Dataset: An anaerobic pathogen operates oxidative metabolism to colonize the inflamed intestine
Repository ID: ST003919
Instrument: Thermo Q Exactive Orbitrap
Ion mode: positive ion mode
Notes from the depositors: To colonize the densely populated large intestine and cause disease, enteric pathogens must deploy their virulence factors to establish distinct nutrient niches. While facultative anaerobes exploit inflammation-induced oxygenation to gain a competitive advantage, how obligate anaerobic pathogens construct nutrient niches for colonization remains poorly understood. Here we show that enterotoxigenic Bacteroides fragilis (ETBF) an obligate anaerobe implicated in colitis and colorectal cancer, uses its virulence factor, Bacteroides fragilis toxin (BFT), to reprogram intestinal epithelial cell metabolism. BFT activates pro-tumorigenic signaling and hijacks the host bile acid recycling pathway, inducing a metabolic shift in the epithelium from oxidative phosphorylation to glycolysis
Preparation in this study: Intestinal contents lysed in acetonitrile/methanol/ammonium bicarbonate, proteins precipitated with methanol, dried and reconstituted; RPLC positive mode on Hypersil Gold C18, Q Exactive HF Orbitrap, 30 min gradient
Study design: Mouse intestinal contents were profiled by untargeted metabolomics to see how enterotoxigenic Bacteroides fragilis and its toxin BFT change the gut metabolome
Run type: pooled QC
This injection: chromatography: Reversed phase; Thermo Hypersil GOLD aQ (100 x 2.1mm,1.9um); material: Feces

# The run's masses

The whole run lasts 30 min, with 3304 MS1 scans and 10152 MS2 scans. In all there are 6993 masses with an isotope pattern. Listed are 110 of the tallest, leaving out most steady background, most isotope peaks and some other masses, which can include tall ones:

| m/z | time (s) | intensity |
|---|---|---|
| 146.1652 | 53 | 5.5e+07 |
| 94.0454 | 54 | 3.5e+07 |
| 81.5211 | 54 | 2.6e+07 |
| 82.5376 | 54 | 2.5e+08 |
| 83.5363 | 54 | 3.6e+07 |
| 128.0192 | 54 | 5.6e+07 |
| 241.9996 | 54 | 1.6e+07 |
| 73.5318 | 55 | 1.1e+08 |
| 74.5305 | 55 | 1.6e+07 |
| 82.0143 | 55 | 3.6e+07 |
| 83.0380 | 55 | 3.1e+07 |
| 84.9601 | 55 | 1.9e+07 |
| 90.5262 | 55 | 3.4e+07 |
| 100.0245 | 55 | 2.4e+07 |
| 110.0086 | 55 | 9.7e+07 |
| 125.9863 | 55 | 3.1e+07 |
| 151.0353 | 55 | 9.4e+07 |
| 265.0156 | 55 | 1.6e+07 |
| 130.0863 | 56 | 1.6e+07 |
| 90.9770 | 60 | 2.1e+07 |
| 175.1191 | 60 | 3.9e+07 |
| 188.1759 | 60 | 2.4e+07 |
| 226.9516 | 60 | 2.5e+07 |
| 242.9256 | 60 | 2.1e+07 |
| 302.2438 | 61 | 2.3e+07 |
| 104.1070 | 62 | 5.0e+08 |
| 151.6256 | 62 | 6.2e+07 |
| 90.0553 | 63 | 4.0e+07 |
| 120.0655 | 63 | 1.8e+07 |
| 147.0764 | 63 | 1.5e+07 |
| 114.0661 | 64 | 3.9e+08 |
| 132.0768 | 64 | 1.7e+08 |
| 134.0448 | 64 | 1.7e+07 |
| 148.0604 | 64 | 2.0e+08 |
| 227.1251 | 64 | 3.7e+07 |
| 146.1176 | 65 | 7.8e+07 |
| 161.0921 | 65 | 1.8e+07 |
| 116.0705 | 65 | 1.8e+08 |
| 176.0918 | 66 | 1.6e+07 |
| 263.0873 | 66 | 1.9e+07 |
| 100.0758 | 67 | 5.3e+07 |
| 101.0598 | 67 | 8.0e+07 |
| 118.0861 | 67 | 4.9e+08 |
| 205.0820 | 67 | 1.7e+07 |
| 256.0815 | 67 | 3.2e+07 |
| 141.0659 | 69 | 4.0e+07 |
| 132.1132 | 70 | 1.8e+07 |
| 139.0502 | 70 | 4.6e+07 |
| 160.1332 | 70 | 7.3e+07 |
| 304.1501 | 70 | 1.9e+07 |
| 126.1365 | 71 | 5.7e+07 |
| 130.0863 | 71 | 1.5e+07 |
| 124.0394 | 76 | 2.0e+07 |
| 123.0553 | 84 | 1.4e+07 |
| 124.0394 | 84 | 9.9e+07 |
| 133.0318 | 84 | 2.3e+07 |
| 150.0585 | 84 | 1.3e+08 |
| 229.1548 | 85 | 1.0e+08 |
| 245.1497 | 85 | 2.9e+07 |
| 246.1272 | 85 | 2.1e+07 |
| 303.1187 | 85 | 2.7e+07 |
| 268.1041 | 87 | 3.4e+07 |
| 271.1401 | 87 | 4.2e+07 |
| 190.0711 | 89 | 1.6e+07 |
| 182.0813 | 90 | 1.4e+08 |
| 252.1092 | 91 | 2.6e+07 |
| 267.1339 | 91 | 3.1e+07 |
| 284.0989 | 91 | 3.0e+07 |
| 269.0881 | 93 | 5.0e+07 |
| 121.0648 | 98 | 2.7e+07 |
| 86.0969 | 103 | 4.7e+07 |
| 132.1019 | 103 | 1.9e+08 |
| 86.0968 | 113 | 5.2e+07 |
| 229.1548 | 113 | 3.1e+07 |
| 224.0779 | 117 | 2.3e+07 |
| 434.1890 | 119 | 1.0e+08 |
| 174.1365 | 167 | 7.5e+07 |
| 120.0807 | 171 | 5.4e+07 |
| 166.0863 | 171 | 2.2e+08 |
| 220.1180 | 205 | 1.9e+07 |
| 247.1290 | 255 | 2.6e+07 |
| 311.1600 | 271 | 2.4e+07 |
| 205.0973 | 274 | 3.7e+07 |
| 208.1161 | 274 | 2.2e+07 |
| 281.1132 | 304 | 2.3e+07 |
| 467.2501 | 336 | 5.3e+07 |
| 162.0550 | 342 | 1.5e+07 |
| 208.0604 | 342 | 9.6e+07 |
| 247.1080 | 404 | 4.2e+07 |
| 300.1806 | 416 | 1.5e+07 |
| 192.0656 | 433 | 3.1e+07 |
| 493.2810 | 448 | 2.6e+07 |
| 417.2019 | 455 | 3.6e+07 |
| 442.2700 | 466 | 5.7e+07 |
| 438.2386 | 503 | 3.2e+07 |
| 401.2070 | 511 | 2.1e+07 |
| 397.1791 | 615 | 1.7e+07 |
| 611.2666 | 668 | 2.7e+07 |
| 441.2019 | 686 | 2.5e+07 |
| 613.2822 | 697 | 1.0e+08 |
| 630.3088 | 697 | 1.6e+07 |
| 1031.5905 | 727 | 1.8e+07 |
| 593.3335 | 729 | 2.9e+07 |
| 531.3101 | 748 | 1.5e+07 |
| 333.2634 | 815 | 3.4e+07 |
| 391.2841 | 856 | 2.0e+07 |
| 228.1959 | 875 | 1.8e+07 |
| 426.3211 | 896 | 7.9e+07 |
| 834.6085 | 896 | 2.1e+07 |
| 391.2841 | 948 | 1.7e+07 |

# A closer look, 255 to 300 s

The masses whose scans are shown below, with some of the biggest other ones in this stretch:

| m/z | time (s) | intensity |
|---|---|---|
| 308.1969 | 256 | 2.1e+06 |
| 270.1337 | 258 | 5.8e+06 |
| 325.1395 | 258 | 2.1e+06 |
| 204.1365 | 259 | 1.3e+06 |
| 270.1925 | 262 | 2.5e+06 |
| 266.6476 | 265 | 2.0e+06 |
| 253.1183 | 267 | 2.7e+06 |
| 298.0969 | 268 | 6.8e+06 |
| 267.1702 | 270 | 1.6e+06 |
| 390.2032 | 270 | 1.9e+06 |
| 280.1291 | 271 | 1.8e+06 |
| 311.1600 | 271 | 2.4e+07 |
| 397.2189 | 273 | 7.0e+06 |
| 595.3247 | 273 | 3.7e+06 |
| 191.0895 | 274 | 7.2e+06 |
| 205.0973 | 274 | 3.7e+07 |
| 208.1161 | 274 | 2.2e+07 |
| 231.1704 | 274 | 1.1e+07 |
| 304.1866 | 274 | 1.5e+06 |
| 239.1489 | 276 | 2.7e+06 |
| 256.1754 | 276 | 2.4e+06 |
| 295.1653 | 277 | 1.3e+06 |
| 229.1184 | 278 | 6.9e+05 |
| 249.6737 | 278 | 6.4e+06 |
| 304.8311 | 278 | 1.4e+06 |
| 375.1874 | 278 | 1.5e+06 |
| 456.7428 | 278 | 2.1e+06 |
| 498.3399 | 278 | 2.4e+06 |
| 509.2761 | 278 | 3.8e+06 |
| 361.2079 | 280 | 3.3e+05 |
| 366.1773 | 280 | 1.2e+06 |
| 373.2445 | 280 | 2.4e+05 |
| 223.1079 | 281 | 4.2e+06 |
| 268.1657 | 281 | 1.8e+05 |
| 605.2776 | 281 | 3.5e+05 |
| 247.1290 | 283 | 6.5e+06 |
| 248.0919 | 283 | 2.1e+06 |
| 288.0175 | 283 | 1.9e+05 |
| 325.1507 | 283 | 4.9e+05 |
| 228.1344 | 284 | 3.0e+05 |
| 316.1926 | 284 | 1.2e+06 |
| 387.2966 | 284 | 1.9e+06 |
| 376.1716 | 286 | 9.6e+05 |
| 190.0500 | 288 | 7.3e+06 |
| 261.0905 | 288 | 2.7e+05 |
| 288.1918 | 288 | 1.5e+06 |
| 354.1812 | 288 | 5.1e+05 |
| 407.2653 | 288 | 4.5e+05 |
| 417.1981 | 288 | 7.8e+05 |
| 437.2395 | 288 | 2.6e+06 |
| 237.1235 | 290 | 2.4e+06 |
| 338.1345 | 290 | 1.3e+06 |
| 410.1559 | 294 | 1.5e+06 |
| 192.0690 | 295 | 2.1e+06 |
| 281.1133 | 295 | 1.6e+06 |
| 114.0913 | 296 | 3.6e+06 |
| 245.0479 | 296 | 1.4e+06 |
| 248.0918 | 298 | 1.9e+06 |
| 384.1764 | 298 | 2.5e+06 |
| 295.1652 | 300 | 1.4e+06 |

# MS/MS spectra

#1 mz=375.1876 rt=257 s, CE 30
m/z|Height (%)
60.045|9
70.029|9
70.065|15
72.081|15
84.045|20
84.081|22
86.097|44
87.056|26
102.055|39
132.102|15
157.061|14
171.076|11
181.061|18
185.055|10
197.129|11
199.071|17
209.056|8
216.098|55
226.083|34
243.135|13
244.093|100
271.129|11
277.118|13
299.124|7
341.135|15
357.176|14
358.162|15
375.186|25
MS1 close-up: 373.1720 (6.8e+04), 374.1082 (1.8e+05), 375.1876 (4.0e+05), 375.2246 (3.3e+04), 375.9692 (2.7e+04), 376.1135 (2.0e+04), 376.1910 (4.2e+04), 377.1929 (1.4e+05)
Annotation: Tentatively Asn-Glu-Ile, CCC(C)C(NC(=O)C(CCC(=O)O)NC(=O)C(N)CC(N)=O)C(=O)O or a related isomer (C15H26N4O7, [M+H]+). Estimated probability 0.52.
Assigned peaks:
60.045 C2H6NO+
70.029 C3H4NO+
70.065 C4H8N+
72.081 C4H10N+
84.045 C4H6NO+
84.081 C5H10N+
86.097 C5H12N+
87.056 C3H7N2O+
102.055 C4H8NO2+
132.102 C6H14NO2+
157.061 C6H9N2O3+
171.076 C7H11N2O3+
181.061 C8H9N2O3+ (C7H18N2O4 lost)
185.055 C7H9N2O4+ (C8H18N2O3 lost)
197.129 C10H17N2O2+ (C5H10N2O5 lost)
199.071 C8H11N2O4+ (C7H16N2O3 lost)
216.098 C8H14N3O4+ (C7H13NO3 lost)
226.083 C9H12N3O4+ (C6H15NO3 lost)
243.135 C11H19N2O4+ (C4H8N2O3 lost)
244.093 C9H14N3O5+ (C6H13NO2 lost)
271.129 C12H19N2O5+ (C3H8N2O2 lost)
277.118 C14H17N2O4+
299.124 C13H19N2O6+ (C2H8N2O lost)
357.176 C15H25N4O6+ (H2O lost)
358.162 C15H24N3O7+ (NH3 lost)
375.186 C15H27N4O7+ (precursor)
Candidates for C15H26N4O7 [M+H]+, with the chance of each:
Asn-Glu-Ile, CCC(C)C(NC(=O)C(CCC(=O)O)NC(=O)C(N)CC(N)=O)C(=O)O (34%)
Asn-Glu-Leu, CC(C)CC(NC(=O)C(CCC(=O)O)NC(=O)C(N)CC(N)=O)C(=O)O (3%)
other (63%)

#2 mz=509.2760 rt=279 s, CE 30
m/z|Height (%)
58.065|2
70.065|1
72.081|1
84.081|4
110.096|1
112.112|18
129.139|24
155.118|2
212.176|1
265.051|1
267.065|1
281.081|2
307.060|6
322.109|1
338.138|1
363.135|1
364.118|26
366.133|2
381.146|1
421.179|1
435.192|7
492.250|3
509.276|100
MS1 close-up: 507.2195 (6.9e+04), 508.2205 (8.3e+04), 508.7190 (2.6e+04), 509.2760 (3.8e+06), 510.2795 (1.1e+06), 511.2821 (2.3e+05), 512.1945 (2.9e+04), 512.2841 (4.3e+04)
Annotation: Likely formula C28H36N4O5 ([M+H]+, ion C28H37N4O5+). Estimated probability 0.98.
Assigned peaks:
58.065 C3H8N+
72.081 C4H10N+
84.081 C5H10N+
112.112 C7H14N+
129.139 C7H17N2+
155.118 C8H15N2O+
281.081 C17H13O4+
307.060 C18H11O5+
363.135 C21H19N2O4+ (C7H18N2O lost)
364.118 C21H18NO5+ (C7H19N3 lost)
435.192 C25H27N2O5+ (C3H10N2 lost)
492.250 C28H34N3O5+ (NH3 lost)
509.276 C28H37N4O5+ (precursor)

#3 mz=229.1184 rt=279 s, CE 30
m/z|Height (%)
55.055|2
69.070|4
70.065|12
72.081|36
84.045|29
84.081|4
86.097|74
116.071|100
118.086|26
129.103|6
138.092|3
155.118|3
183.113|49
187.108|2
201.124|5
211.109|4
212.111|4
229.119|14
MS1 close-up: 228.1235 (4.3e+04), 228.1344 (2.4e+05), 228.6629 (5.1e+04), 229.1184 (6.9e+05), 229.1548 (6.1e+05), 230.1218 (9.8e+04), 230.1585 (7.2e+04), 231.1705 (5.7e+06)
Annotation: Composition C10H17N2O4+; not identified further. Estimated probability 1.00. Likely class: Carboxylic acids and derivatives. Possibly formed in the source.
Assigned peaks:
70.065 C4H8N+ (C6H9NO4 lost)
72.081 C4H10N+ (C6H7NO4 lost)
84.045 C4H6NO+ (C6H11NO3 lost)
86.097 C5H12N+ (C5H5NO4 lost)
116.071 C5H10NO2+ (C5H7NO2 lost)
118.086 C5H12NO2+ (C5H5NO2 lost)
129.103 C6H13N2O+ (C4H4O3 lost)
183.113 C9H15N2O2+ (CH2O2 lost)
201.124 C9H17N2O3+ (CO lost)
229.119 C10H17N2O4+ (precursor)

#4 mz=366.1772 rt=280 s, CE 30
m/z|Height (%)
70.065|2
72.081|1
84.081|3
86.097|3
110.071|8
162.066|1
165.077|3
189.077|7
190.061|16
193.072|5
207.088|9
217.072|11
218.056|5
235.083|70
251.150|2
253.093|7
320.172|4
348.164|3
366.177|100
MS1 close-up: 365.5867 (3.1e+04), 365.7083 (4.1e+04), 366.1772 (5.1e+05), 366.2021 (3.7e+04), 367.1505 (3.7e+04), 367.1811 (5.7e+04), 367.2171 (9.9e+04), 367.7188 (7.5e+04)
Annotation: Composition C16H24N5O5+; not identified further. Estimated probability 0.95.
Assigned peaks:
86.097 C5H12N+
110.071 C5H8N3+
165.077 C7H9N4O+
189.077 C9H9N4O+ (C7H15NO4 lost)
190.061 C9H8N3O2+ (C7H16N2O3 lost)
193.072 C8H9N4O2+ (C8H15NO3 lost)
207.088 C9H11N4O2+ (C7H13NO3 lost)
217.072 C10H9N4O2+ (C6H15NO3 lost)
218.056 C10H8N3O3+ (C6H16N2O2 lost)
235.083 C10H11N4O3+ (C6H13NO2 lost)
253.093 C10H13N4O4+ (C6H11NO lost)
320.172 C15H22N5O3+ (CH2O2 lost)
366.177 C16H24N5O5+ (precursor)
Candidates, with the chance of each:
CCC(C)C(NC(=O)C(Cc1cnc[nH]1)NC(=O)C(N)CC(=O)O)C(=O)O as [M+H-H2O]+ (5%)
C=C(NC=O)C(=O)NC(Cc1cnc[nH]1)C(=O)NC(CC(C)C)C(=O)O as [M+H]+ (in silico) (5%)
other (90%)

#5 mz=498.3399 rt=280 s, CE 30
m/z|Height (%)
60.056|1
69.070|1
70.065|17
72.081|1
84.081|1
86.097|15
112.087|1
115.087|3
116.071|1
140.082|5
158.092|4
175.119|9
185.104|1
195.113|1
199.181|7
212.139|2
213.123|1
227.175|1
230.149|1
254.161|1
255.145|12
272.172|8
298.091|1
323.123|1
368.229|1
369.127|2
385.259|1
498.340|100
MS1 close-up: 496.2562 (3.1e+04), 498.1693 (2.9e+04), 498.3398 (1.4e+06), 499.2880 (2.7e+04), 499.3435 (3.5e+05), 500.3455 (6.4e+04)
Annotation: Likely formula C23H43N7O5 ([M+H]+, ion C23H44N7O5+). Estimated probability 0.99. Likely class: Polypeptides.
Assigned peaks:
70.065 C4H8N+
84.081 C5H10N+
86.097 C5H12N+
112.087 C5H10N3+
115.087 C5H11N2O+
116.071 C5H10NO2+
140.082 C6H10N3O+
158.092 C6H12N3O2+
175.119 C6H15N4O2+
199.181 C11H23N2O+
212.139 C10H18N3O2+
227.175 C12H23N2O2+
230.149 C10H20N3O3+
254.161 C11H20N5O2+
255.145 C11H19N4O3+
272.172 C11H22N5O3+
498.340 C23H44N7O5+ (precursor)
Candidates for C23H43N7O5 [M+H]+, with the chance of each:
CCC(C)C(N)C(=O)NC(C(=O)N1CCCC1C(=O)NC(CCCNC(=N)N)C(=O)O)C(C)CC (in silico) (6%)
CCC(C)C(NC(=O)C(N)CC(C)C)C(=O)N1CCCC1C(=O)NC(CCCNC(=N)N)C(=O)O (in silico) (4%)
CCC(C)C(N)C(=O)NC(CC(C)C)C(=O)N1CCCC1C(=O)NC(CCCNC(=N)N)C(=O)O (in silico) (4%)
other (86%)

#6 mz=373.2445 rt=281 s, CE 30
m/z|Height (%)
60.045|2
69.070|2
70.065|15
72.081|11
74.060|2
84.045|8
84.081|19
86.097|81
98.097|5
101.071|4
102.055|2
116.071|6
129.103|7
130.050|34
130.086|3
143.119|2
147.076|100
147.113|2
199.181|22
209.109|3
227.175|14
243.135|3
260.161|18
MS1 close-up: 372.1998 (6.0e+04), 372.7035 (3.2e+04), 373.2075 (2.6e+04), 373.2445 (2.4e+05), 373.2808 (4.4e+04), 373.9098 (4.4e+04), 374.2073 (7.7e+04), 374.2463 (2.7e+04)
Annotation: Likely formula C17H32N4O5 ([M+H]+, ion C17H33N4O5+). Estimated probability 0.95.
Assigned peaks:
70.065 C4H8N+
72.081 C4H10N+
84.045 C4H6NO+
84.081 C5H10N+
86.097 C5H12N+
98.097 C6H12N+
101.071 C4H9N2O+
116.071 C5H10NO2+
129.103 C6H13N2O+
130.050 C5H8NO3+
147.076 C5H11N2O3+
199.181 C11H23N2O+ (C6H10N2O4 lost)
227.175 C12H23N2O2+ (C5H10N2O3 lost)
260.161 C11H22N3O4+ (C6H11NO lost)

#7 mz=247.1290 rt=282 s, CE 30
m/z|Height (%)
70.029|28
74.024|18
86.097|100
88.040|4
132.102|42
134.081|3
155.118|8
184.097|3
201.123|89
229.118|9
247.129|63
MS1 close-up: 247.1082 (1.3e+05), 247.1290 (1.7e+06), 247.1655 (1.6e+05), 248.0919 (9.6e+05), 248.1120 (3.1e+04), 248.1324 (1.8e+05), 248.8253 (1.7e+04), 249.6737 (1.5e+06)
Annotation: Composition C10H19N2O5+; not identified further. Estimated probability 1.00.
Assigned peaks:
70.029 C3H4NO+ (C7H15NO4 lost)
74.024 C2H4NO2+ (C8H15NO3 lost)
86.097 C5H12N+ (C5H7NO5 lost)
88.040 C3H6NO2+ (C7H13NO3 lost)
132.102 C6H14NO2+ (C4H5NO3 lost)
155.118 C8H15N2O+ (C2H4O4 lost)
201.123 C9H17N2O3+ (CH2O2 lost)
229.118 C10H17N2O4+ (H2O lost)
247.129 C10H19N2O5+ (precursor)

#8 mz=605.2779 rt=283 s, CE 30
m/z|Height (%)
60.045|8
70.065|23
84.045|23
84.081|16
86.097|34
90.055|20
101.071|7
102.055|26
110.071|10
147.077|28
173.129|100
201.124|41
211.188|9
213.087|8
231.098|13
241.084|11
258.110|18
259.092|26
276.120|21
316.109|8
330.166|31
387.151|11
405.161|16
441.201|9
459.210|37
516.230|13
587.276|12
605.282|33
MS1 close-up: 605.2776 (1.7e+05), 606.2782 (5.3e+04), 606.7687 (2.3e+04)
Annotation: Likely formula C24H40N6O12 ([M+H]+, ion C24H41N6O12+). Estimated probability 0.99.
Assigned peaks:
60.045 C2H6NO+
70.065 C4H8N+
84.045 C4H6NO+
84.081 C5H10N+
86.097 C5H12N+
90.055 C3H8NO2+
101.071 C4H9N2O+
102.055 C4H8NO2+
110.071 C5H8N3+
147.077 C5H11N2O3+
173.129 C8H17N2O2+
201.124 C9H17N2O3+
213.087 C9H13N2O4+
241.084 C11H9N6O+
258.110 C12H18O6+•
259.092 C10H15N2O6+
276.120 C10H18N3O6+
330.166 C14H24N3O6+
405.161 C15H25N4O9+
516.230 C21H34N5O10+ (C3H7NO2 lost)
605.282 C24H41N6O12+ (precursor)

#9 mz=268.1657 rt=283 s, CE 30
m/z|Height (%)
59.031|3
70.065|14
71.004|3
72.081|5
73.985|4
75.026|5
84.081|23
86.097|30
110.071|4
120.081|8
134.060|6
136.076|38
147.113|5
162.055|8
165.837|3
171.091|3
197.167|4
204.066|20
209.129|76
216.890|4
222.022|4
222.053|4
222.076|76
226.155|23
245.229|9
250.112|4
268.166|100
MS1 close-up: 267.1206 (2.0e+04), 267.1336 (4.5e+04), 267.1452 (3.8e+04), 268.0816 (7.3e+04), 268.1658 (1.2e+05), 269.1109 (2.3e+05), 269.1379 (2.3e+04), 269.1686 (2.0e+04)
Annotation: Neutral losses: C2H2O to 226.155. Low-mass fragments fit 147.113 C6H15N2O2+, 136.076 C8H10NO+, 120.081 C8H10N+, 86.097 C5H12N+, 84.081 C5H10N+, 72.081 C4H10N+, 70.065 C4H8N+.

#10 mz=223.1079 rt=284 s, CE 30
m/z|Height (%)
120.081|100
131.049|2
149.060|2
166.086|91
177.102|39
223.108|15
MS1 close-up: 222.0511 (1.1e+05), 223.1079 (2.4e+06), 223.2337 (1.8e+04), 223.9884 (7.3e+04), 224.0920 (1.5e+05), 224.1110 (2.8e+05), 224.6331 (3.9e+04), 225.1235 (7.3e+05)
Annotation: Putatively Glycyl-L-phenylalanine (C11H14N2O3, [M+H]+): NCC(=O)NC(Cc1ccccc1)C(=O)O. (Carboxylic acids and derivatives).
Assigned peaks:
120.081 C8H10N+ phenylalanine immonium
131.049 C9H7O+ (C2H8N2O2 lost)
149.060 C9H9O2+ from *C(Cc1ccccc1)C(=O)O
166.086 C9H12NO2+ from *NC(Cc1ccccc1)C(=O)O
177.102 C10H13N2O+ (CH2O2 lost)
223.108 C11H15N2O3+ (precursor)

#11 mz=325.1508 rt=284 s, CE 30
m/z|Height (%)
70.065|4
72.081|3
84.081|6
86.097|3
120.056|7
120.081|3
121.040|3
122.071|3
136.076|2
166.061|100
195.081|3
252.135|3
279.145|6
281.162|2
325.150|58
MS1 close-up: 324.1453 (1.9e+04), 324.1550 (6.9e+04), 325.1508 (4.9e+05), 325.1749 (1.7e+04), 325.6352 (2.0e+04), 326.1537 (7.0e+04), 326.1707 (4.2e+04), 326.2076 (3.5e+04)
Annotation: Tentative formulas, best first: C14H21N4O5+ 0.87. The first would be C14H20N4O5 as [M+H]+. Under C14H21N4O5+: assigned product ions: 279.145 C13H19N4O3+, 166.061 C7H8N3O2+, 120.056 C6H6N3+, 84.081 C5H10N+.

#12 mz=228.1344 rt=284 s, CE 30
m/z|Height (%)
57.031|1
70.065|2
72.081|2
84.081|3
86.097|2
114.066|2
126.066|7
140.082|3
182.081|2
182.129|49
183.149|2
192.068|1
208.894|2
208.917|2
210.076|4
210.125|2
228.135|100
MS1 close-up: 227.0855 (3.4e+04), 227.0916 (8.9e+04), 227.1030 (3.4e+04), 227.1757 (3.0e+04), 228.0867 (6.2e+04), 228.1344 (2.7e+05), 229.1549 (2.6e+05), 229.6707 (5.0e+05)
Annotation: Likely formula C10H17N3O3 ([M+H]+, ion C10H18N3O3+). Estimated probability 0.95. Likely class: Carboxylic acids and derivatives.
Assigned peaks:
84.081 C5H10N+ (C5H8N2O3 lost)
114.066 C4H8N3O+ (C6H10O2 lost)
126.066 C5H8N3O+ (C5H10O2 lost)
140.082 C6H10N3O+ (C4H8O2 lost)
182.129 C9H16N3O+ (CH2O2 lost)
228.135 C10H18N3O3+ (precursor)

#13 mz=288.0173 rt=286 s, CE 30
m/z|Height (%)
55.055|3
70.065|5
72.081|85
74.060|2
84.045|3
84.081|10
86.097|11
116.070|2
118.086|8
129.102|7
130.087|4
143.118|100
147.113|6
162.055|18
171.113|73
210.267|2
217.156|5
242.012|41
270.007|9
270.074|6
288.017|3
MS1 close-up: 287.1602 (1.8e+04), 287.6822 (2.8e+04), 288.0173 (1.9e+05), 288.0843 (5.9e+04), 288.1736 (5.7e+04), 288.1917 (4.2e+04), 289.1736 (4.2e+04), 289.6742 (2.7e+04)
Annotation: Ion formula probably C10H10NO7S+. This spectrum alone may not be enough to confirm it. Some main peaks are unassigned, so the spectrum may be mixed. The spectrum may be mixed.

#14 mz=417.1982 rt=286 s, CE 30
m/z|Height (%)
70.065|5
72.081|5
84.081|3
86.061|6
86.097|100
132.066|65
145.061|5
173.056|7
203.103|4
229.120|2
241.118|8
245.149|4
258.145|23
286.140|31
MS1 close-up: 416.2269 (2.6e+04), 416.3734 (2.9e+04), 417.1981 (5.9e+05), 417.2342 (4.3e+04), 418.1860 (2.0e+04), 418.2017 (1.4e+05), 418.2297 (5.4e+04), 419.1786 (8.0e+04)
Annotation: Likely formula C17H28N4O8 ([M+H]+, ion C17H29N4O8+). Estimated probability 0.99. Likely class: Carboxylic acids and derivatives.
Assigned peaks:
70.065 C4H8N+
72.081 C4H10N+
86.061 C4H8NO+
86.097 C5H12N+
132.066 C5H10NO3+
145.061 C5H9N2O3+
173.056 C6H9N2O4+
241.118 C11H17N2O4+ (C6H12N2O4 lost)
258.145 C11H20N3O4+ (C6H9NO4 lost)
286.140 C12H20N3O5+ (C5H9NO3 lost)
Candidates for C17H28N4O8 [M+H]+, with the chance of each:
CCC(C)C(NC(=O)C(CC(=O)O)NC(=O)CN)C(=O)N1CC(O)CC1C(=O)O (in silico) (7%)
CC(C)CC(NC(=O)CNC(=O)C(N)CC(=O)O)C(=O)N1CC(O)CC1C(=O)O (in silico) (7%)
CCC(C)C(NC(=O)CNC(=O)C(N)CC(=O)O)C(=O)N1CC(O)CC1C(=O)O (in silico) (4%)
other (82%)

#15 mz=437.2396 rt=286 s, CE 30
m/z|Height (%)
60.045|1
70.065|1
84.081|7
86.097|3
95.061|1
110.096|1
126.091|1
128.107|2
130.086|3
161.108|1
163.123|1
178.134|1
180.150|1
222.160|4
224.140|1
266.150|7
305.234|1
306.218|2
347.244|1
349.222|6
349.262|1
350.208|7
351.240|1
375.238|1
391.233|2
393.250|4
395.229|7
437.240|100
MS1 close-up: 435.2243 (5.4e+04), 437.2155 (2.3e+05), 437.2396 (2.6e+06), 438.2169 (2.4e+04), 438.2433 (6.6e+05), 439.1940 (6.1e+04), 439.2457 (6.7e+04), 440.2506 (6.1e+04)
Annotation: Composition C21H33N4O6+; not identified further. Estimated probability 0.95. Likely class: Carboxylic acids and derivatives.
Assigned peaks:
60.045 C2H6NO+
70.065 C4H8N+
84.081 C5H10N+
86.097 C5H12N+
95.061 C5H7N2+
110.096 C7H12N+
126.091 C7H12NO+
128.107 C7H14NO+
130.086 C6H12NO2+
161.108 C10H13N2+
163.123 C10H15N2+
178.134 C10H16N3+
180.150 C10H18N3+
222.160 C12H20N3O+
224.140 C11H18N3O2+
266.150 C13H20N3O3+ (C8H13NO3 lost)
305.234 C17H29N4O+ (C4H4O5 lost)
306.218 C17H28N3O2+ (C4H5NO4 lost)
347.244 C19H31N4O2+ (C2H2O4 lost)
350.208 C18H28N3O4+ (C3H5NO2 lost)
351.240 C18H31N4O3+ (C3H2O3 lost)
375.238 C20H31N4O3+ (CH2O3 lost)
391.233 C20H31N4O4+ (CH2O2 lost)
393.250 C20H33N4O4+ (CO2 lost)
395.229 C19H31N4O5+ (C2H2O lost)
437.240 C21H33N4O6+ (precursor)

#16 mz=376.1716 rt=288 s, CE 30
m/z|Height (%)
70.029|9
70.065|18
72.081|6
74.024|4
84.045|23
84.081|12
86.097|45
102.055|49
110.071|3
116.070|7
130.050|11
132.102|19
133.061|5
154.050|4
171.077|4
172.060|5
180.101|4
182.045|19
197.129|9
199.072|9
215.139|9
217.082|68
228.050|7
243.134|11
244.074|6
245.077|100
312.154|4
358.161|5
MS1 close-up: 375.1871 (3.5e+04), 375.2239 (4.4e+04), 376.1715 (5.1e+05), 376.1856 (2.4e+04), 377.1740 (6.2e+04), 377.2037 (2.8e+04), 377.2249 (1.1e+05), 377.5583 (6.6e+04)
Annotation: Likely formula C15H25N3O8 ([M+H]+, ion C15H26N3O8+). Estimated probability 0.99.
Assigned peaks:
70.029 C3H4NO+
70.065 C4H8N+
72.081 C4H10N+
84.045 C4H6NO+
84.081 C5H10N+
86.097 C5H12N+
102.055 C4H8NO2+
116.070 C5H10NO2+
130.050 C5H8NO3+
132.102 C6H14NO2+
133.061 C4H9N2O3+
171.077 C7H11N2O3+
172.060 C7H10NO4+
182.045 C8H8NO4+ (C7H18N2O4 lost)
197.129 C10H17N2O2+ (C5H9NO6 lost)
199.072 C8H11N2O4+ (C7H15NO4 lost)
215.139 C10H19N2O3+ (C5H7NO5 lost)
217.082 C8H13N2O5+ (C7H13NO3 lost)
228.050 C9H10NO6+ (C6H16N2O2 lost)
243.134 C11H19N2O4+ (C4H7NO4 lost)
245.077 C9H13N2O6+ (C6H13NO2 lost)
358.161 C15H24N3O7+ (H2O lost)
Candidates for C15H25N3O8 [M+H]+, with the chance of each:
Asp-Glu-Ile, CCC(C)C(NC(=O)C(CCC(=O)O)NC(=O)C(N)CC(=O)O)C(=O)O (9%)
Asp-Glu-Leu, CC(C)CC(NC(=O)C(CCC(=O)O)NC(=O)C(N)CC(=O)O)C(=O)O (8%)
other (83%)

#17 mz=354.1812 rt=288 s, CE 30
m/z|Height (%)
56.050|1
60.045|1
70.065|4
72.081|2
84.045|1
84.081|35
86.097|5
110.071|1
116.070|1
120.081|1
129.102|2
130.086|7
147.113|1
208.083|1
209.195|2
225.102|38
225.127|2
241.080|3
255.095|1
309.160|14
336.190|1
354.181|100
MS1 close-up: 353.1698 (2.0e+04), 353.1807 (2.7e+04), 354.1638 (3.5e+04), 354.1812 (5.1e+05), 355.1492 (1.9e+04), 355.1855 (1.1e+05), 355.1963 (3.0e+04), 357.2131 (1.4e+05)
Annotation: Neutral losses: CH3NO to 309.160. Tentative formulas, best first: C20H24N3O3+ 0.87. The first would be C20H23N3O3 as [M+H]+. Under C20H24N3O3+: fragments: 309.160 C19H21N2O2+, 225.127 C16H17O+, 225.102 C14H13N2O+, 130.086 C6H12NO2+, 129.102 C6H13N2O+, 86.097 C5H12N+, 84.081 C5H10N+, 72.081 C4H10N+, 70.065 C4H8N+.

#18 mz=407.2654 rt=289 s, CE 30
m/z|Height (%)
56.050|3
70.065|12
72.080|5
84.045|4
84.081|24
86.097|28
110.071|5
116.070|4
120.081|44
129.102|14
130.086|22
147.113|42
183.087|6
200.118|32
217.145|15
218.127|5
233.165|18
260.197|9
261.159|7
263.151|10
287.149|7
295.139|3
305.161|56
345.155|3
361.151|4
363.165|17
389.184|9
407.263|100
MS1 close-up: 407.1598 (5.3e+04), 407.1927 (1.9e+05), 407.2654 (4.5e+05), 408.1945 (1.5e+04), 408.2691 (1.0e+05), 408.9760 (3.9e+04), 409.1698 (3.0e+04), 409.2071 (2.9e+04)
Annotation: Tentative formulas, best first: C21H35N4O4+ 0.69. The first would be C21H34N4O4 as [M+H]+. Under C21H35N4O4+: fragment formulas: 305.161 C15H21N4O3+, 263.151 C13H19N4O2+, 260.197 C12H26N3O3+, 233.165 C14H21N2O+, 217.145 C12H17N4+, 200.118 C12H14N3+, 183.087 C7H11N4O2+, 147.113 C6H15N2O2+, 130.086 C6H12NO2+, 129.102 C6H13N2O+, 120.081 C8H10N+, 116.070 C5H10NO2+, 110.071 C5H8N3+, 86.097 C5H12N+, 84.081 C5H10N+, 84.045 C4H6NO+, 72.080 C4H10N+, 70.065 C4H8N+, 56.050 C3H6N+.

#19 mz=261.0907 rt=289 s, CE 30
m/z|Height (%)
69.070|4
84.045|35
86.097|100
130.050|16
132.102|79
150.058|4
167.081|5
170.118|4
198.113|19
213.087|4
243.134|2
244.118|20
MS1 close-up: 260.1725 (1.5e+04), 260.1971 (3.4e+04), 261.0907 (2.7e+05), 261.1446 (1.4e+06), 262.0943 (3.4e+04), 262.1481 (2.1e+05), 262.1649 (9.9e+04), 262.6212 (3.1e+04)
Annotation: Ion formula probably C10H17N2O4S+. Estimated probability 0.82. Likely class: Carboxylic acids and derivatives. The spectrum may be mixed.
Assigned peaks:
84.045 C4H6NO+ (C6H11NO3S lost)
86.097 C5H12N+ (C5H5NO4S lost)
130.050 C5H8NO3+ (C5H9NOS lost)
132.102 C6H14NO2+ (C4H3NO2S lost)
150.058 C5H12NO2S+ (C5H5NO2 lost)
167.081 C8H11N2O2+ (C2H6O2S lost)
198.113 C10H16NO3+ (HNOS lost)

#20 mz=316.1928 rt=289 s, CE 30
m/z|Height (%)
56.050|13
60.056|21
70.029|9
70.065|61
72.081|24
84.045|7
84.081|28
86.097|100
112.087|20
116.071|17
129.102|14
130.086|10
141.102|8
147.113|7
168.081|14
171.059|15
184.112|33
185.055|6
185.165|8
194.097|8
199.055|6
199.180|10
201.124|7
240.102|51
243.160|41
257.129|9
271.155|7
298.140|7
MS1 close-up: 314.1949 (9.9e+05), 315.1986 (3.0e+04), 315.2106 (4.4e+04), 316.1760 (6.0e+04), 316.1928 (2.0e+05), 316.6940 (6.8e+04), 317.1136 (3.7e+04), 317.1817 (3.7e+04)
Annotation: Low-mass fragments fit 130.086 C6H12NO2+, 116.071 C5H10NO2+, 112.087 C5H10N3+, 86.097 C5H12N+, 84.081 C5H10N+, 84.045 C4H6NO+, 72.081 C4H10N+, 70.065 C4H8N+, 70.029 C3H4NO+, 56.050 C3H6N+.

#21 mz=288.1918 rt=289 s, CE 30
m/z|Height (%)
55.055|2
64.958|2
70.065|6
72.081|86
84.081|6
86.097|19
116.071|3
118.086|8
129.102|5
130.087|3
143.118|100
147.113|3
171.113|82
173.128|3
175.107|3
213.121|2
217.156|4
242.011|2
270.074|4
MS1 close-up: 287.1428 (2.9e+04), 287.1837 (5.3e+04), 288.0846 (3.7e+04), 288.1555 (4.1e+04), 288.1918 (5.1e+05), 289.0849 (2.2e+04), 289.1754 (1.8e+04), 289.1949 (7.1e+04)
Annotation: Tentatively Ala-Val-Val, CC(N)C(=O)NC(C(=O)NC(C(=O)O)C(C)C)C(C)C or a related isomer (C13H25N3O4, [M+H]+). Estimated probability 0.69. Likely class: Polypeptides.
Assigned peaks:
70.065 C4H8N+
72.081 C4H10N+
84.081 C5H10N+
86.097 C5H12N+
118.086 C5H12NO2+ (C8H14N2O2 lost)
129.102 C6H13N2O+ (C7H13NO3 lost)
143.118 C7H15N2O+ (C6H11NO3 lost)
171.113 C8H15N2O2+ (C5H11NO2 lost)
217.156 C10H21N2O3+ (C3H5NO lost)

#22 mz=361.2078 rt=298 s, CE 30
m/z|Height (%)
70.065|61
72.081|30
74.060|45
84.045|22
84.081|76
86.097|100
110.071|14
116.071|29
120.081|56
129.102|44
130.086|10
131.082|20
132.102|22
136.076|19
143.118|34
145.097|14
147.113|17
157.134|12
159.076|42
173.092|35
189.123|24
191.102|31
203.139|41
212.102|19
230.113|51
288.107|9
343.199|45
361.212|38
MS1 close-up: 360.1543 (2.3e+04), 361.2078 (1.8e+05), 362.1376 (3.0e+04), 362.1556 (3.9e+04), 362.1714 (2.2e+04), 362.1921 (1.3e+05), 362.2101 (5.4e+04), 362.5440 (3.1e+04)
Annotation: Likely formula C15H28N4O6 ([M+H]+, ion C15H29N4O6+). Estimated probability 0.90.
Assigned peaks:
70.065 C4H8N+
72.081 C4H10N+
74.060 C3H8NO+
84.045 C4H6NO+
84.081 C5H10N+
86.097 C5H12N+
110.071 C5H8N3+
116.071 C5H10NO2+
120.081 C8H10N+
129.102 C6H13N2O+
130.086 C6H12NO2+
131.082 C5H11N2O2+
132.102 C6H14NO2+
136.076 C8H10NO+
143.118 C7H15N2O+
145.097 C6H13N2O2+
147.113 C6H15N2O2+
157.134 C8H17N2O+
159.076 C6H11N2O3+
173.092 C7H13N2O3+ (C8H16N2O3 lost)
189.123 C8H17N2O3+ (C7H12N2O3 lost)
191.102 C7H15N2O4+ (C8H14N2O2 lost)
203.139 C9H19N2O3+ (C6H10N2O3 lost)
230.113 C9H16N3O4+ (C6H13NO2 lost)
361.212 C15H29N4O6+ (precursor)

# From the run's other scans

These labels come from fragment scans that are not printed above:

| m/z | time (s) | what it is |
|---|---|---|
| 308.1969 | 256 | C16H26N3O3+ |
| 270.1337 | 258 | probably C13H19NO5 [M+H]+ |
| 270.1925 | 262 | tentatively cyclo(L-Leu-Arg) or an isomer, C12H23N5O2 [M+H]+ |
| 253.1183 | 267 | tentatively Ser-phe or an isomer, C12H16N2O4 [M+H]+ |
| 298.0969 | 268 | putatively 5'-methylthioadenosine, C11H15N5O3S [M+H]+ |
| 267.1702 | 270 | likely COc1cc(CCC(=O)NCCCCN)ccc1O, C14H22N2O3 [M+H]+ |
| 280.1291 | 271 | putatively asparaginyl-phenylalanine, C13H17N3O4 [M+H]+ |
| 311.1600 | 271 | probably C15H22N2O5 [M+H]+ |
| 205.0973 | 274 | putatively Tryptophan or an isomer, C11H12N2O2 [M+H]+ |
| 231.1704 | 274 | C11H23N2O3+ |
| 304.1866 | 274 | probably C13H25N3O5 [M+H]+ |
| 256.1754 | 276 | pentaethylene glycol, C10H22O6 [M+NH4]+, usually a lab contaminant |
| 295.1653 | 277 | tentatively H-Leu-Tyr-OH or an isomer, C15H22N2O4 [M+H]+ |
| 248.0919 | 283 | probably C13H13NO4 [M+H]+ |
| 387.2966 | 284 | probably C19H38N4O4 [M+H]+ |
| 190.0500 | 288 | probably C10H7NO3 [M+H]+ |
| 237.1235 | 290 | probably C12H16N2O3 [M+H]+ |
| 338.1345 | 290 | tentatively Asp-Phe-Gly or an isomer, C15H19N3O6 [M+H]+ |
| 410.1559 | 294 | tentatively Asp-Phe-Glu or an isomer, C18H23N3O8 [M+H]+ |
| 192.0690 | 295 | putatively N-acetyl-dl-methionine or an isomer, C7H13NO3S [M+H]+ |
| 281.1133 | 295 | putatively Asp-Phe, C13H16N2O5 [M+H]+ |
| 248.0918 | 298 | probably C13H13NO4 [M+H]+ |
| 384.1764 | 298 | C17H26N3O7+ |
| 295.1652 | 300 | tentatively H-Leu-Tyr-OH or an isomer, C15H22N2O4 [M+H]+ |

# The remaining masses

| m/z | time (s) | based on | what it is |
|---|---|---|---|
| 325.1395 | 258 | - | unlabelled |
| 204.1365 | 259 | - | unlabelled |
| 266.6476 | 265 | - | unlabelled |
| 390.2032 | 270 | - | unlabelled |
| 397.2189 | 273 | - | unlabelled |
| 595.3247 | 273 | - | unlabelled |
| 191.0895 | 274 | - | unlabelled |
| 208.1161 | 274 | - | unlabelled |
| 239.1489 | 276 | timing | probably [M+H]+ of the molecule that gives 256.1754 (pentaethylene glycol), usually a lab contaminant |
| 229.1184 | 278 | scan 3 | C10H17N2O4+ |
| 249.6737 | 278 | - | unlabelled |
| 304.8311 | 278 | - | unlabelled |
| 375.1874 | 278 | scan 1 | tentatively Asn-Glu-Ile or an isomer, C15H26N4O7 [M+H]+ |
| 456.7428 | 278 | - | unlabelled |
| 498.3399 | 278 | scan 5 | probably C23H43N7O5 [M+H]+ |
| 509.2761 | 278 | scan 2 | probably C28H36N4O5 [M+H]+ |
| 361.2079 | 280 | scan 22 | probably C15H28N4O6 [M+H]+ |
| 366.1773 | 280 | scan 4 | C16H24N5O5+ |
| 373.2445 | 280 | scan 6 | probably C17H32N4O5 [M+H]+ |
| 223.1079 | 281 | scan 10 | putatively Glycyl-L-phenylalanine, C11H14N2O3 [M+H]+ |
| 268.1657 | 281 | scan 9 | unlabelled |
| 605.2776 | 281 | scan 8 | probably C24H40N6O12 [M+H]+ |
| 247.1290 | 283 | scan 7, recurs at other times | C10H19N2O5+ (perhaps background, or a peak's tail) |
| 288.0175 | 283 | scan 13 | tentatively C10H10NO7S+ (the spectrum may be mixed) |
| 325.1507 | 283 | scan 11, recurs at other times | unlabelled (perhaps background, or a peak's tail) |
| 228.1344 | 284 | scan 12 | probably C10H17N3O3 [M+H]+ |
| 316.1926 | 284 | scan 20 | unlabelled |
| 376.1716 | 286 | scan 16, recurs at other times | probably C15H25N3O8 [M+H]+ (perhaps background, or a peak's tail) |
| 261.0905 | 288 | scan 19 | tentatively C10H17N2O4S+ (the spectrum may be mixed) |
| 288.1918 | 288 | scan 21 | tentatively Ala-Val-Val or an isomer, C13H25N3O4 [M+H]+ |
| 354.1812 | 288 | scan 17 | unlabelled |
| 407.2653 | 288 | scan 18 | unlabelled |
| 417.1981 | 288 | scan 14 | probably C17H28N4O8 [M+H]+ |
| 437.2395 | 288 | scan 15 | C21H33N4O6+ |
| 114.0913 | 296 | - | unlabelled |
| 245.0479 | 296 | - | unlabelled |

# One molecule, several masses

- At 276 s, 2 masses probably come from one molecule, pentaethylene glycol (C10H22O6), usually a lab contaminant: 256.1754 [M+NH4]+ and 239.1489 [M+H]+.